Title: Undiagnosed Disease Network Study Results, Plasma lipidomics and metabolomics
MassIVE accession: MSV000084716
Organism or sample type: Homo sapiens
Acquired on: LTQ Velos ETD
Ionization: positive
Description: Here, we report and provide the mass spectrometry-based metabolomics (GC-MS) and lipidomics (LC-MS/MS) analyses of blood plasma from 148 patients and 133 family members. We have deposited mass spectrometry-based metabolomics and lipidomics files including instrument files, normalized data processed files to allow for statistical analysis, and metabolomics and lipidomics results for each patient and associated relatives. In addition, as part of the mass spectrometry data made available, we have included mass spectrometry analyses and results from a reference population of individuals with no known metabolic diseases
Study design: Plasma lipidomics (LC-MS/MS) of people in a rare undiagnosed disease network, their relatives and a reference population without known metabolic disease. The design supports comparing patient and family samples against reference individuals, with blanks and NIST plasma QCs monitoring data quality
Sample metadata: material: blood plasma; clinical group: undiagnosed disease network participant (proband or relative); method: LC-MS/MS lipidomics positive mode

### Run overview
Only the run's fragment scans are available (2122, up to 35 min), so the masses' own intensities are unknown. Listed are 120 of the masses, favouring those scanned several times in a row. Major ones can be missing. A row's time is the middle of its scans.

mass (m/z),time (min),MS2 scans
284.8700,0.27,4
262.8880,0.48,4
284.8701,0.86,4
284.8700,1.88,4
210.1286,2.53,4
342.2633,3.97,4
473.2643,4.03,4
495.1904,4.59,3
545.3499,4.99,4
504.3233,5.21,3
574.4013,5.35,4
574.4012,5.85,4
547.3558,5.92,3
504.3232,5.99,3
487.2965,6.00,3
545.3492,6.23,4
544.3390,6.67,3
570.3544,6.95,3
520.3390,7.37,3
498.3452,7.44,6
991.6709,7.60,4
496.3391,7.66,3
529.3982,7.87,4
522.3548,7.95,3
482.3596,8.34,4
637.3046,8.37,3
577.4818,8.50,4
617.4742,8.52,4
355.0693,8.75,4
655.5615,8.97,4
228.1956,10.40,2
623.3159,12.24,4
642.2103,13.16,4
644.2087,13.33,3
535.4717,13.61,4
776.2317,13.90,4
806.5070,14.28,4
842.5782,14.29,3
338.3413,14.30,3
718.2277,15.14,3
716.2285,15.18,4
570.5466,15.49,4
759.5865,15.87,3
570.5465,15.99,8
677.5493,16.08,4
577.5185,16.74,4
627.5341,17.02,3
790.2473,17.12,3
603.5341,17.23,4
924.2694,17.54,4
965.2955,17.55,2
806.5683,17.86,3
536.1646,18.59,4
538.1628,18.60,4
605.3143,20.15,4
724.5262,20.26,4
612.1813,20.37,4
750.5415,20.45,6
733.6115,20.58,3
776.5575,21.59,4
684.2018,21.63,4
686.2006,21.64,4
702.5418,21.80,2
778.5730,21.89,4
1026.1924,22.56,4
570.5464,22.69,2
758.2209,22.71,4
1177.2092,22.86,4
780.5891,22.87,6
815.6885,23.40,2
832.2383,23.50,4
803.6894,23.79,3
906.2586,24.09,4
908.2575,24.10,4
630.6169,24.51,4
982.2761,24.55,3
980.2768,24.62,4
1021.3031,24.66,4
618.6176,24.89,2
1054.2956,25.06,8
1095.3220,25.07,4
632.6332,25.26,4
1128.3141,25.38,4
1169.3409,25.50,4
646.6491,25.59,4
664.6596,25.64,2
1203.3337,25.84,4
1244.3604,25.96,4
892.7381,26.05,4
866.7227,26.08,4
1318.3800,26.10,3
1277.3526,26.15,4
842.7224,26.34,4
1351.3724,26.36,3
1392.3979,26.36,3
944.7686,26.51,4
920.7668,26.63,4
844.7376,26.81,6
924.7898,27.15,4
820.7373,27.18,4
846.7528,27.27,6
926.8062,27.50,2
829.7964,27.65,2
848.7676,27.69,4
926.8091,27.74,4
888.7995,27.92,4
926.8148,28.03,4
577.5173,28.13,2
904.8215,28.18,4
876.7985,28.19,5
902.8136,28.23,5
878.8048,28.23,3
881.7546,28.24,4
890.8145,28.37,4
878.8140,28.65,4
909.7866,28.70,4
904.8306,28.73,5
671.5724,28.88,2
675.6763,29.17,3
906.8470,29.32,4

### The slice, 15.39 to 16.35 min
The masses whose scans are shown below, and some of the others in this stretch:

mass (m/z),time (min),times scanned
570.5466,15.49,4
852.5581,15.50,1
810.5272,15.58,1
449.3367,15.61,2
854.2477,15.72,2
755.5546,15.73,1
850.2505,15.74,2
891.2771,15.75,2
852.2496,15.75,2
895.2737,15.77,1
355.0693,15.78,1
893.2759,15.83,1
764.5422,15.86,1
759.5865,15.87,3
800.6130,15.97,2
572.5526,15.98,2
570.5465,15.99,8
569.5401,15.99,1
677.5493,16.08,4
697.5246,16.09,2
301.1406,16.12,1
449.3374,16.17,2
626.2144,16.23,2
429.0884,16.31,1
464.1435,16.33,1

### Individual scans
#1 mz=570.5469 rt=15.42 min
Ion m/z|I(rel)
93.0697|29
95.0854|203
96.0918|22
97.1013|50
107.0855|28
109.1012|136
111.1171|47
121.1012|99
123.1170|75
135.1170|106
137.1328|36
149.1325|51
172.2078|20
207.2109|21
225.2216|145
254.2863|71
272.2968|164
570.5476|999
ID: Low-mass fragments fit 149.1325 C11H17+, 137.1328 C10H17+, 135.1170 C10H15+, 123.1170 C9H15+, 121.1012 C9H13+, 111.1171 C8H15+, 109.1012 C8H13+, 107.0855 C8H11+, 97.1013 C7H13+, 95.0854 C7H11+, 93.0697 C7H9+.

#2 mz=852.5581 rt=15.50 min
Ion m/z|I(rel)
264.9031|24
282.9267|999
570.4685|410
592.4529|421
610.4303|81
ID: Ion formula probably C43H83NO13P+. Another ion of the same compound would help confirm this. Some main peaks are unassigned, so the spectrum may be mixed.

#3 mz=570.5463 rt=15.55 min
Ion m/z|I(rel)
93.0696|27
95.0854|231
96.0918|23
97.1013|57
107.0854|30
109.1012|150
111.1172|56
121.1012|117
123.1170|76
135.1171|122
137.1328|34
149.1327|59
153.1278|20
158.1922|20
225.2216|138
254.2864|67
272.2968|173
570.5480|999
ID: Low-mass fragments fit 153.1278 C10H17O+, 149.1327 C11H17+, 137.1328 C10H17+, 135.1171 C10H15+, 123.1170 C9H15+, 121.1012 C9H13+, 111.1172 C8H15+, 109.1012 C8H13+, 107.0854 C8H11+, 97.1013 C7H13+, 95.0854 C7H11+, 93.0696 C7H9+.

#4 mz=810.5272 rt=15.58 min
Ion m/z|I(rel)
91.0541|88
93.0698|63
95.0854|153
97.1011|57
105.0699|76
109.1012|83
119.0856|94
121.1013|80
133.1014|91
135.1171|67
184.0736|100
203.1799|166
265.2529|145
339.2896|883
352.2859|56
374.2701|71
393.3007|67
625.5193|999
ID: PS 38:5, C44H76NO10P, [M+H]+; phosphatidylserine by its class-specific fragments. Only the total of carbons and double bonds is known.
Fragment ions: m/z 393.3007 C24H41O4+; m/z 374.2701 C23H36NO3+; m/z 352.2859 C21H38NO3+; m/z 339.2896 C21H39O3+; m/z 265.2529 C18H33O+; m/z 203.1799 C15H23+; m/z 135.1171 C10H15+; m/z 133.1014 C10H13+; m/z 121.1013 C9H13+; m/z 119.0856 C9H11+; m/z 109.1012 C8H13+; m/z 105.0699 C8H9+; m/z 97.1011 C7H13+; m/z 95.0854 C7H11+; m/z 93.0698 C7H9+; m/z 91.0541 C7H7+

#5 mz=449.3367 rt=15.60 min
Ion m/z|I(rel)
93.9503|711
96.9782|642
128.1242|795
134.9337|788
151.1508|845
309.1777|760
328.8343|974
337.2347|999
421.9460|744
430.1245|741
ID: Ion formula probably C26H45N2O4+. A better scan would help confirm this.

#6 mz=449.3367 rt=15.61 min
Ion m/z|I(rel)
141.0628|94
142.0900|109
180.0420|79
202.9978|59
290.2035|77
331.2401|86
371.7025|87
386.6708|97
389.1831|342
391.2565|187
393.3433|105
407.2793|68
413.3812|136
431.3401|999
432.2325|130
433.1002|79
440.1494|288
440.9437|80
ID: Ion formula probably C26H45N2O4+. A better scan would help confirm this. Some main peaks are unassigned, so the spectrum may be mixed.

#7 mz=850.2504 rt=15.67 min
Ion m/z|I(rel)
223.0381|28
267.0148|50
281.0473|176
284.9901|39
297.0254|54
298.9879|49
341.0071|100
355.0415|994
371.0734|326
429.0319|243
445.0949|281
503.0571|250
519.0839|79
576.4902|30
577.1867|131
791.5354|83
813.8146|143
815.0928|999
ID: Likely siloxane background ion. A better scan would help confirm this.

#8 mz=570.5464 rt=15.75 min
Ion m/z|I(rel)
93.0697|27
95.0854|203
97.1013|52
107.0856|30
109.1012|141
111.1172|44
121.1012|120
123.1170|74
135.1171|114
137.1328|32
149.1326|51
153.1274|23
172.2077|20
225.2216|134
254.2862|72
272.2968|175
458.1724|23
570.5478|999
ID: Low-mass fragments fit 153.1274 C10H17O+, 149.1326 C11H17+, 137.1328 C10H17+, 135.1171 C10H15+, 123.1170 C9H15+, 121.1012 C9H13+, 111.1172 C8H15+, 109.1012 C8H13+, 107.0856 C8H11+, 97.1013 C7H13+, 95.0854 C7H11+, 93.0697 C7H9+.

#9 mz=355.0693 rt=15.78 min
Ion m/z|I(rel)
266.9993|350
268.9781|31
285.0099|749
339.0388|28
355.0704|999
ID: Likely siloxane background ion.

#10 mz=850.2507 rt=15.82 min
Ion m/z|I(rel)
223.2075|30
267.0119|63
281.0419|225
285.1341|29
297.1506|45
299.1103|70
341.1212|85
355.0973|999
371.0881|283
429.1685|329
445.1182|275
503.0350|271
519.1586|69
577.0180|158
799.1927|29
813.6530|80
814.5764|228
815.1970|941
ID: Likely siloxane background ion. A better scan would help confirm this.

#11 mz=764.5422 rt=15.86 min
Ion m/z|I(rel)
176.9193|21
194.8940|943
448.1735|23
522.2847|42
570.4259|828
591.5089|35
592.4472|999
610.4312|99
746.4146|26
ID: Ion formula probably C40H79NO10P+.
Fragment ions: m/z 522.2847 C24H45NO9P+

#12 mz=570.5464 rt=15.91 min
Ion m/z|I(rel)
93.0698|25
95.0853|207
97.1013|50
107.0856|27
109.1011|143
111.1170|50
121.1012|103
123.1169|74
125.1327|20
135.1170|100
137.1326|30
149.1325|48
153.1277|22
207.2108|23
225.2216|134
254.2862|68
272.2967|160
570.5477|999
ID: Low-mass fragments fit 153.1277 C10H17O+, 149.1325 C11H17+, 137.1326 C10H17+, 135.1170 C10H15+, 125.1327 C9H17+, 123.1169 C9H15+, 121.1012 C9H13+, 111.1170 C8H15+, 109.1011 C8H13+, 107.0856 C8H11+, 97.1013 C7H13+, 95.0853 C7H11+, 93.0698 C7H9+.

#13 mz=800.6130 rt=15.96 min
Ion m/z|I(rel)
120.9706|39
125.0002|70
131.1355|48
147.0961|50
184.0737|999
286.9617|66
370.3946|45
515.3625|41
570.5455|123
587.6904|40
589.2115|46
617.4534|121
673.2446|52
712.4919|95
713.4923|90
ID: Ion formula probably C45H87NO8P+.
Fragment ions: m/z 617.4534 C34H66O7P+; m/z 570.5455 C35H72NO4+; m/z 184.0737 C5H15NO4P+; m/z 125.0002 C2H6O4P+

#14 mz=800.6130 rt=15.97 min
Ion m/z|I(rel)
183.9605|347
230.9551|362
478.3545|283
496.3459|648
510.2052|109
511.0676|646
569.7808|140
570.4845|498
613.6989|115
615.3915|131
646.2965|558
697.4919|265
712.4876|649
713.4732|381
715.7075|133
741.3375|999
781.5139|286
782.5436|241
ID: Ion formula probably C45H87NO8P+. A better scan would help confirm this. Some main peaks are unassigned, so the spectrum may be mixed.

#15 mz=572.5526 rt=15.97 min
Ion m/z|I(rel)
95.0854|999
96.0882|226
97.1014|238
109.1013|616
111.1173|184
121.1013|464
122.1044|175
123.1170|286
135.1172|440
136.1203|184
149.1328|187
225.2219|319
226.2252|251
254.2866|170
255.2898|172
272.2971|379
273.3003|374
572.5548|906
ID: Low-mass fragments fit 149.1328 C11H17+, 135.1172 C10H15+, 123.1170 C9H15+, 121.1013 C9H13+, 111.1173 C8H15+, 109.1013 C8H13+, 97.1014 C7H13+, 95.0854 C7H11+.

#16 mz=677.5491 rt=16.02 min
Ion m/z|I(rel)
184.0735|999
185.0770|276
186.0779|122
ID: Ion formula probably C37H76N2O6P+. The selected precursor is its M+2 isotope peak.

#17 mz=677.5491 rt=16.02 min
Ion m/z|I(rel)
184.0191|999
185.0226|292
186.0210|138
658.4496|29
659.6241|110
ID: Ion formula probably C37H76N2O6P+. The selected precursor is its M+2 isotope peak.

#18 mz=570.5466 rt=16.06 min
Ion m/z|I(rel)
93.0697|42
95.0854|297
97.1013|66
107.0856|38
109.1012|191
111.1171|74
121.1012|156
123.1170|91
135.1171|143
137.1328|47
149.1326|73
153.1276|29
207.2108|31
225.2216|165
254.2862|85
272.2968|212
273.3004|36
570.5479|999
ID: Low-mass fragments fit 153.1276 C10H17O+, 149.1326 C11H17+, 137.1328 C10H17+, 135.1171 C10H15+, 123.1170 C9H15+, 121.1012 C9H13+, 111.1171 C8H15+, 109.1012 C8H13+, 107.0856 C8H11+, 97.1013 C7H13+, 95.0854 C7H11+, 93.0697 C7H9+.

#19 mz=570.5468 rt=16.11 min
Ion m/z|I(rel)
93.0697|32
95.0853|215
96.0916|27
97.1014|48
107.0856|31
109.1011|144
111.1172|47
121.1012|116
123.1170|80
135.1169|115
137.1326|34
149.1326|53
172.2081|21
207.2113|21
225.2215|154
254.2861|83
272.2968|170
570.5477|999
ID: Low-mass fragments fit 149.1326 C11H17+, 137.1326 C10H17+, 135.1169 C10H15+, 123.1170 C9H15+, 121.1012 C9H13+, 111.1172 C8H15+, 109.1011 C8H13+, 107.0856 C8H11+, 97.1014 C7H13+, 95.0853 C7H11+, 93.0697 C7H9+.

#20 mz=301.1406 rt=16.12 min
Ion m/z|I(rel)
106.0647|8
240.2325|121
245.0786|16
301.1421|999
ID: Ion formula probably C16H22NaO4+.

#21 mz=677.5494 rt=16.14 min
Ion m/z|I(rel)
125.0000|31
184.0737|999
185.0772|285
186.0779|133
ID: Ion formula probably C37H76N2O6P+. The selected precursor is its M+2 isotope peak.

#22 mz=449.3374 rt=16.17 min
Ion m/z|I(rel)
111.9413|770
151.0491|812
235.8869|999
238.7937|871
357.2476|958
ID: Ion formula probably C26H45N2O4+. A better scan would help confirm this.

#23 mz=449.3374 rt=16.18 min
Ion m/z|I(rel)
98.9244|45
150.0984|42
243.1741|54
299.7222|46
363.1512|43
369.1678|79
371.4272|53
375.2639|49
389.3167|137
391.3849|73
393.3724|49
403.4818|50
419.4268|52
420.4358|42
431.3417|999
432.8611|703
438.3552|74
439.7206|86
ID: Ion formula probably C26H45N2O4+. A better scan would help confirm this. Some main peaks are unassigned, so the spectrum may be mixed.

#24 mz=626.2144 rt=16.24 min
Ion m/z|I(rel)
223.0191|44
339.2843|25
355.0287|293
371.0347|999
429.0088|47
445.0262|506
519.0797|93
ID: Likely siloxane background ion. A better scan would help confirm this.

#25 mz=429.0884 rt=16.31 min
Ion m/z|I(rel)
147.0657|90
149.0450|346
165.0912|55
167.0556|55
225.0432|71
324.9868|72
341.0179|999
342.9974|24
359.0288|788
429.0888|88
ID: Likely siloxane background ion.

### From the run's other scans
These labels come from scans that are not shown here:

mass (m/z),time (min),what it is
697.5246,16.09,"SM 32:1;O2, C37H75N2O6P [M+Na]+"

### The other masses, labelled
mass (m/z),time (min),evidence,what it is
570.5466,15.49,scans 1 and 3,unassigned
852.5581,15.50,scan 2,tentatively C43H83NO13P+ (the spectrum may be mixed)
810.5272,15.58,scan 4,"PS 38:5, C44H76NO10P [M+H]+"
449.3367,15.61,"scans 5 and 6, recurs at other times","tentatively C26H45N2O4+ (perhaps background, or a peak's tail)"
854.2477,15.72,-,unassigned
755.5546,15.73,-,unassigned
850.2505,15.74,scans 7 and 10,probably a siloxane background ion
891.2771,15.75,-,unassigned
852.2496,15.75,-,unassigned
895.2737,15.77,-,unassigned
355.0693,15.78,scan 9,probably a siloxane background ion
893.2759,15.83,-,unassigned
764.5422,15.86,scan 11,tentatively C40H79NO10P+
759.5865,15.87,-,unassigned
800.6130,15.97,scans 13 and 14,tentatively C45H87NO8P+
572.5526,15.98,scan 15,unassigned
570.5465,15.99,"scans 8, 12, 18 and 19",unassigned
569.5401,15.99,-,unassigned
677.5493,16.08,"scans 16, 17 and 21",perhaps an isotope peak of C37H76N2O6P+
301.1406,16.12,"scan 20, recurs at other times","tentatively C16H22NaO4+ (perhaps background, or a peak's tail)"
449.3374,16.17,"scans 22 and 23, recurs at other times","tentatively C26H45N2O4+ (perhaps background, or a peak's tail)"
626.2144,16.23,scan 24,probably a siloxane background ion
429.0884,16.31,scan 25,probably a siloxane background ion
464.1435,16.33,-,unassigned